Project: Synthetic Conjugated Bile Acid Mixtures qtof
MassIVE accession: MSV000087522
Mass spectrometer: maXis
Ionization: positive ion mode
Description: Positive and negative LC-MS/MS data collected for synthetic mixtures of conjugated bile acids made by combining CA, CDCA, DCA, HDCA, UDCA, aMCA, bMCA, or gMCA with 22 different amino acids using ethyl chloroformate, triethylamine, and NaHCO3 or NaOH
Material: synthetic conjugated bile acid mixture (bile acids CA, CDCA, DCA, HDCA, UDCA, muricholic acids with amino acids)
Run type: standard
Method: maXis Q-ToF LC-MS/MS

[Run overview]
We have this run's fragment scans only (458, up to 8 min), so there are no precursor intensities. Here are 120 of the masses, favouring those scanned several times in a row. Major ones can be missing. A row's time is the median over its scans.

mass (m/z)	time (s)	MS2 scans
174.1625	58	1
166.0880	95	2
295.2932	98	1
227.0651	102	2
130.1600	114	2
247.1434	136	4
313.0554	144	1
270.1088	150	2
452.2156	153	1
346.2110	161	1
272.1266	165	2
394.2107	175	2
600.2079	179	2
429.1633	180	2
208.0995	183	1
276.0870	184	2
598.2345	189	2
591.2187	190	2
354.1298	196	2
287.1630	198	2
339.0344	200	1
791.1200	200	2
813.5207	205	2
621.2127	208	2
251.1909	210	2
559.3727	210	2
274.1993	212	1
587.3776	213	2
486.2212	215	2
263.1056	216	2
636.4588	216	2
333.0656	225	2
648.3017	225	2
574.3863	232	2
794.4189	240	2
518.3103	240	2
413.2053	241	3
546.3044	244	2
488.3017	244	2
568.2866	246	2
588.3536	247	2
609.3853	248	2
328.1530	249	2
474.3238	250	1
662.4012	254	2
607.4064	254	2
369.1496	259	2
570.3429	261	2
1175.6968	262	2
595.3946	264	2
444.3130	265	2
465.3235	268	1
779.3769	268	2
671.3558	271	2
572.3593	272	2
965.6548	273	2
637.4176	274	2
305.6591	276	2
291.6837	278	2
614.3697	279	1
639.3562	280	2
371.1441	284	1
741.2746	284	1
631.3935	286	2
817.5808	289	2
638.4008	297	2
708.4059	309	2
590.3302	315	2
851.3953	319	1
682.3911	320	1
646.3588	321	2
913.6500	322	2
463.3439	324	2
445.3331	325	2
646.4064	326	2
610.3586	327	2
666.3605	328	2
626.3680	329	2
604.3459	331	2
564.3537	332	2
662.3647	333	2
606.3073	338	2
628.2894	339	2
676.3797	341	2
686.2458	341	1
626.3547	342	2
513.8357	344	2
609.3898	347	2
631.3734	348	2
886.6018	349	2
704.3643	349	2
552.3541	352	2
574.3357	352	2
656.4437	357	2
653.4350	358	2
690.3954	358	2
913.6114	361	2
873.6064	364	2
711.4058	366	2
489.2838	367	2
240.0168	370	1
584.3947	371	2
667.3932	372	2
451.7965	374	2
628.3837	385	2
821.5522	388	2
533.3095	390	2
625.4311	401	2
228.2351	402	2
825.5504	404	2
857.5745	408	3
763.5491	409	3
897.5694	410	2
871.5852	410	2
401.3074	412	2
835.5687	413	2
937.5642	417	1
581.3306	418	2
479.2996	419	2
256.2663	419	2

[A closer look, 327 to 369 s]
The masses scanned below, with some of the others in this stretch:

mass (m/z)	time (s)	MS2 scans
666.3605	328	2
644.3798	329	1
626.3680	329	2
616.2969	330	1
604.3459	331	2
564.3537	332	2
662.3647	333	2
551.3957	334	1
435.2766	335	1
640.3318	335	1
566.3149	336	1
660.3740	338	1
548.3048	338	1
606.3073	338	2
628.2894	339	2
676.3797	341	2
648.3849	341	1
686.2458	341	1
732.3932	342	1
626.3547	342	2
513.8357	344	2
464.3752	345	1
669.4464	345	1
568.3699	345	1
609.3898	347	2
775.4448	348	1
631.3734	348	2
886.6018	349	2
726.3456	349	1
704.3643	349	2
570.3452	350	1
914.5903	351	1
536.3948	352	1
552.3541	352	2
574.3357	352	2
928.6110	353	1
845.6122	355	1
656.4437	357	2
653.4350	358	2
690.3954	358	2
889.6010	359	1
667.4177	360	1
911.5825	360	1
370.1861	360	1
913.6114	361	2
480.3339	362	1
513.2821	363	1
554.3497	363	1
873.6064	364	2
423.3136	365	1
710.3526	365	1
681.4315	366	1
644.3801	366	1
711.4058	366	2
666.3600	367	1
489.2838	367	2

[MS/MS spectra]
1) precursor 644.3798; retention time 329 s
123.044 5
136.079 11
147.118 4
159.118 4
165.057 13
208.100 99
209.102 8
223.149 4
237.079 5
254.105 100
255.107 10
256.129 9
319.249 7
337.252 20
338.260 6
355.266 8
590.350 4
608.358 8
Level 3: related to the [M+H]+ ion of LDOPA-gMCA, CC(CCC(=O)NC(Cc1ccc(O)c(O)c1)C(=O)O)C1CCC2C3C(O)C(O)C4CC(O)CCC4(C)C3CCC12C, with +C3H4O (+56.0262 Da). So [M+H]+ of C36H53NO9. Treat the relationship as a lead only.
Peak formulas, by exact mass:
  608.358: C36H50NO7+ (loss of 2 H2O)
  590.350: C36H48NO6+ (loss of 3 H2O)
  355.266: C24H35O2+
  337.252: C24H33O+
  319.249: C17H35O5+
  254.105: C12H16NO5+
  237.079: C12H13O5+
  223.149: C17H19+
  208.100: C11H14NO3+
  159.118: C12H15+
  147.118: C11H15+

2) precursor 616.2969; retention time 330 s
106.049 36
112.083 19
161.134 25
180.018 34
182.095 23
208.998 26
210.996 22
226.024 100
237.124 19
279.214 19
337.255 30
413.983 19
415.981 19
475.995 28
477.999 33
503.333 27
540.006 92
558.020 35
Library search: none. No confident formula. Low-mass fragments fit 106.049 C3H8NO3+.

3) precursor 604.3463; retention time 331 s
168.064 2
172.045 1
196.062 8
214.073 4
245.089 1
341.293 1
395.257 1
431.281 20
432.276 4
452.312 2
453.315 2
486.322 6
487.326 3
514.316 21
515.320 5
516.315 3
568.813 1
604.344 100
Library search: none. Tentative formulas, best first: C33H50NO9+ 0.10.

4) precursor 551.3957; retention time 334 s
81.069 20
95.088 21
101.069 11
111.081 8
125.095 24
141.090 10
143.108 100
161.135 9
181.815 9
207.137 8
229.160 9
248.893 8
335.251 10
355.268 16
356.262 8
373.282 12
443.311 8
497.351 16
Tentative composition C32H55O7+.
Peak formulas, by exact mass:
  497.351: C28H49O7+ (loss of C4H6)
  229.160: C16H21O+
  207.137: C13H19O2+
  161.135: C12H17+
  143.108: C8H15O2+
  141.090: C8H13O2+
  125.095: C8H13O+
  111.081: C7H11O+
  95.088: C7H11+
  81.069: C6H9+

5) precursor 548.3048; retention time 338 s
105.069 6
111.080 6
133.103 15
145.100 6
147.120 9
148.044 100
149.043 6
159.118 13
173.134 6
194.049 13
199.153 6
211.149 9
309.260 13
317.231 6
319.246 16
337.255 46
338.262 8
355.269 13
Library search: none. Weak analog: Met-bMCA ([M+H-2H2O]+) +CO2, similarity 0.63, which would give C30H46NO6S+. Tentative formulas, best first: C30H46NO6S+ 0.09.

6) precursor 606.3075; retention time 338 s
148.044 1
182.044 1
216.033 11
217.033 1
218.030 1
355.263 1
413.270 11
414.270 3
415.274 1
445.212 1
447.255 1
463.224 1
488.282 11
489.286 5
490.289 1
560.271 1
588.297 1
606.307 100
Tentative composition C30H49NNaO8S+.
Peak formulas, by exact mass:
  606.307: precursor
  588.297: C30H47NNaO7S+ (loss of H2O)
  560.271: C28H43NNaO7S+ (loss of C2H6O)
  148.044: C5H10NO2S+

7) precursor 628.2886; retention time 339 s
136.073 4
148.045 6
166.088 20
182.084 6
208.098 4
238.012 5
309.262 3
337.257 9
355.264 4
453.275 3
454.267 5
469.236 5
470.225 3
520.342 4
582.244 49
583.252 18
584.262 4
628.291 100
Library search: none. Tentative formulas, best first: C30H47NO11P+ 0.16. Precursor loses C2H6O to 582.244.

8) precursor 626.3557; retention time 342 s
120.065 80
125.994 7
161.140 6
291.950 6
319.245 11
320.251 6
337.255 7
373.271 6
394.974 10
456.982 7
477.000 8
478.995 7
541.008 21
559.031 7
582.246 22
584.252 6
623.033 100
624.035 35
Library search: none. No confident formula. Low-mass fragments fit 161.140 C6H17N4O+, 120.065 C4H10NO3+.

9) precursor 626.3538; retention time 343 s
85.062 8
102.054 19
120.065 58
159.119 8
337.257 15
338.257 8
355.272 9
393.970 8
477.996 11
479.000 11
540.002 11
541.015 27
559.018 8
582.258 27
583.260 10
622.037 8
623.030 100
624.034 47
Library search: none. No confident formula. Low-mass fragments fit 120.065 C4H10NO3+, 102.054 C4H8NO2+.

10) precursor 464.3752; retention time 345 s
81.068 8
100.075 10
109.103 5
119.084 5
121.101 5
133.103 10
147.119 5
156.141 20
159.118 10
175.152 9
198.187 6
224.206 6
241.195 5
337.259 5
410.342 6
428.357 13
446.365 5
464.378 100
Tentative composition C28H50NO4+. Likely class: Steroids and steroid derivatives.
Peak formulas, by exact mass:
  464.378: precursor
  446.365: C28H48NO3+ (loss of H2O)
  428.357: C28H46NO2+ (loss of 2 H2O)
  410.342: C28H44NO+ (loss of 3 H2O)
  241.195: C18H25+
  198.187: C12H24NO+
  159.118: C12H15+
  147.119: C11H15+
  133.103: C10H13+
  121.101: C9H13+
  109.103: C8H13+
  100.075: C5H10NO+

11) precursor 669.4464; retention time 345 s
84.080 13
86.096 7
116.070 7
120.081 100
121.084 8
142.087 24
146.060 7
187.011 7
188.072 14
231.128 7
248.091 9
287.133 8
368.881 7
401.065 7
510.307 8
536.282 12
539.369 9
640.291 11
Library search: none. No confident formula. Low-mass fragments fit 116.070 C5H10NO2+, 86.096 C5H12N+, 84.080 C5H10N+.

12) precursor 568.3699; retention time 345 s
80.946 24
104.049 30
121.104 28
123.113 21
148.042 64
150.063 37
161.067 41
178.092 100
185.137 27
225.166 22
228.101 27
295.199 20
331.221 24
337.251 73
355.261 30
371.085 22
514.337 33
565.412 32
C31H54NO6S+; most likely C31H53NO6S as [M+H]+. No structure assigned. This scan alone may not settle the call.
Candidates for C31H53NO6S [M+H]+, with the chance of each:
  CCOC(=O)C(CCSC)NC(=O)CCC(C)C1CCC2C3C(O)C(O)C4CC(O)CCC4(C)C3CCC12C (in silico) (0.15)
  not listed (0.85)
Peak formulas, by exact mass:
  514.337: C31H48NO3S+ (loss of 3 H2O)
  355.261: C24H35O2+
  228.101: C14H14NO2+
  185.137: C11H21S+
  178.092: C7H16NO2S+
  104.049: C7H6N+

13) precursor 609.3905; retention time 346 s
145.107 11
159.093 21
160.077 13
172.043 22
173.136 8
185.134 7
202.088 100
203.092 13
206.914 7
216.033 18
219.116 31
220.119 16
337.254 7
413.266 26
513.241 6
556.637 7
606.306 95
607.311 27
Tentative composition C36H53N2O6+.
Peak formulas, by exact mass:
  202.088: C12H12NO2+
  185.134: C14H17+
  160.077: C10H10NO+
  159.093: C10H11N2+

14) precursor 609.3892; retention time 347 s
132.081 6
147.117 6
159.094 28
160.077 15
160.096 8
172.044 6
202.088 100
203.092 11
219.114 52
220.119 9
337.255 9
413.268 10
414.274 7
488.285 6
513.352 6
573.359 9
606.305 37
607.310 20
C36H53N2O6+; most likely C36H52N2O6 as [M+H]+. No structure assigned. Likely class: Steroids and steroid derivatives.
Candidates for C36H52N2O6 [M+H]+, with the chance of each:
  COC(=O)C(Cc1c[nH]c2ccccc12)NC(=O)CCC(C)C1CCC2C3C(O)C(O)C4CC(O)CCC4(C)C3CCC12C (in silico) (0.17)
  not listed (0.83)
Peak formulas, by exact mass:
  513.352: C34H45N2O2+
  337.255: C24H33O+
  219.114: C12H15N2O2+
  202.088: C12H12NO2+
  160.077: C10H10NO+
  159.094: C10H11N2+
  147.117: C11H15+
  132.081: C9H10N+

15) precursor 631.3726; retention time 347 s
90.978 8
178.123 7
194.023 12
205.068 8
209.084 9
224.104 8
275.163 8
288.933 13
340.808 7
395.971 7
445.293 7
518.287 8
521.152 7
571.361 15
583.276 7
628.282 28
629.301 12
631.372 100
Comes out with scan 14, and the two masses fit one molecule, C36H52N2O6, as [M+H]+ there and [M+Na]+ here. That would make the ion C36H52N2NaO6+.
Peak formulas, by exact mass:
  631.372: precursor
  571.361: C36H47N2O4+
  518.287: C30H41NNaO5+
  224.104: C13H15NNaO+
  178.123: C11H16NO+
  90.978: C3NaO2+

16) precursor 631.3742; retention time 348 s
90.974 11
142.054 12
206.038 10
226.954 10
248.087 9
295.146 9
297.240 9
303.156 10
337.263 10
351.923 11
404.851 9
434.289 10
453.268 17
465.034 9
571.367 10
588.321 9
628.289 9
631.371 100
Elutes with scan 14, and together they fit one molecule, C36H52N2O6, as [M+H]+ there and [M+Na]+ here. That would make the ion C36H52N2NaO6+.
Peak formulas, by exact mass:
  631.371: precursor
  297.240: C16H34NaO3+

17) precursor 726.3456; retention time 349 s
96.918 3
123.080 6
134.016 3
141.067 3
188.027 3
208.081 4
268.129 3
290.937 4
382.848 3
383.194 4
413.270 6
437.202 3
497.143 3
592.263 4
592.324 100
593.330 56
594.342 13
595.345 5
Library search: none. Tentative formulas, best first: C32H57NO15P+ 0.09.

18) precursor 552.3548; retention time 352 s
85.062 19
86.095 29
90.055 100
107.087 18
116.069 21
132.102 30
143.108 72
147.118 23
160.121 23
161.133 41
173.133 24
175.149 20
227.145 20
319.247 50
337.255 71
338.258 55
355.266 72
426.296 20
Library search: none. No confident formula. Low-mass fragments fit 107.087 C8H11+, 90.055 C3H8NO2+, 86.095 C5H12N+. Often a marker: 86.095 (leucine or isoleucine immonium); isomers are possible.

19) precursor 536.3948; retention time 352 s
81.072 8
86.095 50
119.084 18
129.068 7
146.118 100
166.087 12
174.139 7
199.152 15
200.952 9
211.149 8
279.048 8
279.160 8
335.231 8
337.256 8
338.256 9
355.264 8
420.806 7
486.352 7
The ion is C31H54NO6+. Likely class: Steroids and steroid derivatives.
Peak formulas, by exact mass:
  338.256: C16H36NO6+
  279.160: C16H23O4+
  211.149: C16H19+
  166.087: C9H12NO2+
  146.118: C7H16NO2+
  81.072: C6H9+

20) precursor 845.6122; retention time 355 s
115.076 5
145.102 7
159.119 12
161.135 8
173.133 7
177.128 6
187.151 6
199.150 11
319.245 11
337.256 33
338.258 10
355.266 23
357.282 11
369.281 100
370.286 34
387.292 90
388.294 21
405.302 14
The ion is C50H85O10+. Likely class: Steroids and steroid derivatives.
Peak formulas, by exact mass:
  405.302: C25H41O4+
  387.292: C25H39O3+
  369.281: C25H37O2+
  357.282: C24H37O2+
  355.266: C24H35O2+
  337.256: C24H33O+
  319.245: C24H31+
  199.150: C15H19+
  187.151: C14H19+
  177.128: C12H17O+
  173.133: C13H17+
  161.135: C12H17+
  159.119: C12H15+
  145.102: C11H13+
  115.076: C6H11O2+

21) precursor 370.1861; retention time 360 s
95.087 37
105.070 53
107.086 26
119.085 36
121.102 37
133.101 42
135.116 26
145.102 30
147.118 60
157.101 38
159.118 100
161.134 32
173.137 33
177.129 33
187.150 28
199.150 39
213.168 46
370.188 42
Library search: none. Tentative formulas, best first: C22H28NO2S+ 0.22. Low-mass fragments fit 159.118 C12H15+, 95.087 C7H11+.

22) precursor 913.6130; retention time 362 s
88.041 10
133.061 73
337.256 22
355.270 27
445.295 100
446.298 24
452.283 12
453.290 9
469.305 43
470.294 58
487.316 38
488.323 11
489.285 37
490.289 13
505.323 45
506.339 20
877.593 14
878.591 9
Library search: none. No confident formula. Precursor loses 2 H2O to 877.593. Low-mass fragments fit 88.041 C3H6NO2+.

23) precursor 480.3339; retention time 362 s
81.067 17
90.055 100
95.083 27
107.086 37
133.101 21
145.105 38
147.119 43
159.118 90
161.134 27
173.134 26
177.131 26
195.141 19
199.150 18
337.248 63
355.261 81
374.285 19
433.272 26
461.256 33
The ion is C27H46NO6+. Likely class: Steroids and steroid derivatives.
Peak formulas, by exact mass:
  355.261: C24H35O2+
  199.150: C15H19+
  195.141: C12H19O2+
  173.134: C13H17+
  161.134: C12H17+
  159.118: C12H15+
  147.119: C11H15+
  133.101: C10H13+
  107.086: C8H11+
  90.055: C3H8NO2+

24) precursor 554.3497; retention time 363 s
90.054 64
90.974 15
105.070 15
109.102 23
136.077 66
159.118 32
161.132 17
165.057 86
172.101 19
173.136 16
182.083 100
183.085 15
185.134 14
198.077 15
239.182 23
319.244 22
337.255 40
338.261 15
C33H48NO6+; most likely C33H47NO6 as [M+H]+. No structure assigned. Likely class: Steroids and steroid derivatives.
Candidates for C33H47NO6 [M+H]+, with the chance of each:
  7-oxotyrosinolithocholic acid, CC(CCC(=O)NC(Cc1ccc(O)cc1)C(=O)O)C1CCC2C3C(=O)CC4CC(O)CCC4(C)C3CCC12C (0.18)
  not listed (0.82)
Peak formulas, by exact mass:
  337.255: C24H33O+
  319.244: C24H31+
  239.182: C18H23+
  198.077: C9H12NO4+
  185.134: C14H17+
  182.083: C9H12NO3+
  165.057: C9H9O3+
  161.132: C12H17+
  159.118: C12H15+
  136.077: C8H10NO+
  109.102: C8H13+
  105.070: C8H9+
  90.054: C3H8NO2+

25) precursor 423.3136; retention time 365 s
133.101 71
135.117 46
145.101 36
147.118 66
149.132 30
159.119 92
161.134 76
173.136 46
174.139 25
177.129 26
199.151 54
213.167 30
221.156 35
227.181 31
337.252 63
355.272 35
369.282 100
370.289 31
Tentative composition C25H43O5+. Likely class: Steroids and steroid derivatives.
Peak formulas, by exact mass:
  369.282: C25H37O2+ (loss of 3 H2O)
  337.252: C24H33O+
  227.181: C17H23+
  221.156: C14H21O2+
  213.167: C16H21+
  199.151: C15H19+
  177.129: C12H17O+
  161.134: C12H17+
  159.119: C12H15+
  149.132: C11H17+
  147.118: C11H15+
  145.101: C11H13+
  135.117: C10H15+
  133.101: C10H13+

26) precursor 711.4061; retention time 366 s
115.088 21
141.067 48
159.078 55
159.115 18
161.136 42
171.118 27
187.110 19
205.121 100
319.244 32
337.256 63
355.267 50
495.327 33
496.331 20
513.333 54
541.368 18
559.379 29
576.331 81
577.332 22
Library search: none. No confident formula. Low-mass fragments fit 115.088 C5H11N2O+.

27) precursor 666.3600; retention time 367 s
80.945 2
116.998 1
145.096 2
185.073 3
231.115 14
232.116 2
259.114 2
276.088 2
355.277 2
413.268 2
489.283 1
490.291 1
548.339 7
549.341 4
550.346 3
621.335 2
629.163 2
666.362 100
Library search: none. No confident formula. Precursor loses CH3NO to 621.335.

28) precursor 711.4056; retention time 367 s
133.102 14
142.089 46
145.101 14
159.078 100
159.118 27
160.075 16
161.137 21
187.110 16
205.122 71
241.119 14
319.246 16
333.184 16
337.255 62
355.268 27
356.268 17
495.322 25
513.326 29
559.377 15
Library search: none. No confident formula. Low-mass fragments fit 142.089 C7H12NO2+.

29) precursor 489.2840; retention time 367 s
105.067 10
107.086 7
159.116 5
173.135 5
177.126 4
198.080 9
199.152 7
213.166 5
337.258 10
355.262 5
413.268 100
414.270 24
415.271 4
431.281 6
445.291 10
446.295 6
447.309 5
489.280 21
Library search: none. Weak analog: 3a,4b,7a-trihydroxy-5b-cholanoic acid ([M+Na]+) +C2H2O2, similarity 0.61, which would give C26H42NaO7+. No confident formula.

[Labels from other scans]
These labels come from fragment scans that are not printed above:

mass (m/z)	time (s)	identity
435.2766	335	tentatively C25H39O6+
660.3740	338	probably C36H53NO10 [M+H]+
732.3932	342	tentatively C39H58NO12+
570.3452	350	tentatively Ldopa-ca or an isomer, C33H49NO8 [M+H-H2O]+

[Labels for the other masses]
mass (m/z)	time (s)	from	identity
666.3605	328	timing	probably [M+Na]+ of the molecule that gives 644.3798 (C36H53NO9)
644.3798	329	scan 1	probably C36H53NO9 [M+H]+
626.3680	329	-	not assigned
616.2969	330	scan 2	not assigned
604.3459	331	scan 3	not assigned
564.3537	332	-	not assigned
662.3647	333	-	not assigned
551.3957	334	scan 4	tentatively C32H55O7+
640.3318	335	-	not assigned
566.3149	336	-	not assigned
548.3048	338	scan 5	not assigned
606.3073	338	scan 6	tentatively C30H49NNaO8S+
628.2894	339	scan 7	not assigned
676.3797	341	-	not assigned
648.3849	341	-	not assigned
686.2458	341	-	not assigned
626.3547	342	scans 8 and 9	not assigned
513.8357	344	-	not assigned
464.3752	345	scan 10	tentatively C28H50NO4+
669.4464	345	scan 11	not assigned
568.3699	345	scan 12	probably C31H53NO6S [M+H]+
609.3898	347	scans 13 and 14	probably C36H52N2O6 [M+H]+
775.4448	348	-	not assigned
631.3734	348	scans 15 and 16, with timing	probably [M+Na]+ of the molecule that gives 609.3898 (C36H52N2O6)
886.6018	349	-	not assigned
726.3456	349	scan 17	not assigned
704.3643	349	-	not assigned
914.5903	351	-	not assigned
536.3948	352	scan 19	C31H54NO6+
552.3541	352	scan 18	not assigned
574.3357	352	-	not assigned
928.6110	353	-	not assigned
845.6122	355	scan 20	C50H85O10+
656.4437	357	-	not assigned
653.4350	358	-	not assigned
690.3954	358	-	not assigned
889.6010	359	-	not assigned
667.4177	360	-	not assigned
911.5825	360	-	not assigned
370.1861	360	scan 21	not assigned
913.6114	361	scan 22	not assigned
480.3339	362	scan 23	C27H46NO6+
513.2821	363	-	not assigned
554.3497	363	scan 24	probably C33H47NO6 [M+H]+
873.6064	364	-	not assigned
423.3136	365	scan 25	tentatively C25H43O5+
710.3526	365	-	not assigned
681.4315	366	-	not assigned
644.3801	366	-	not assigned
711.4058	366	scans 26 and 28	not assigned
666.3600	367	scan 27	not assigned
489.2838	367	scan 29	not assigned

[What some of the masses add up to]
- At 329 s, 2 masses probably come from one molecule, C36H53NO9: 644.3798 [M+H]+ and 666.3605 [M+Na]+.
- At 347 s, 2 masses probably come from one molecule, C36H52N2O6: 609.3898 [M+H]+ and 631.3734 [M+Na]+.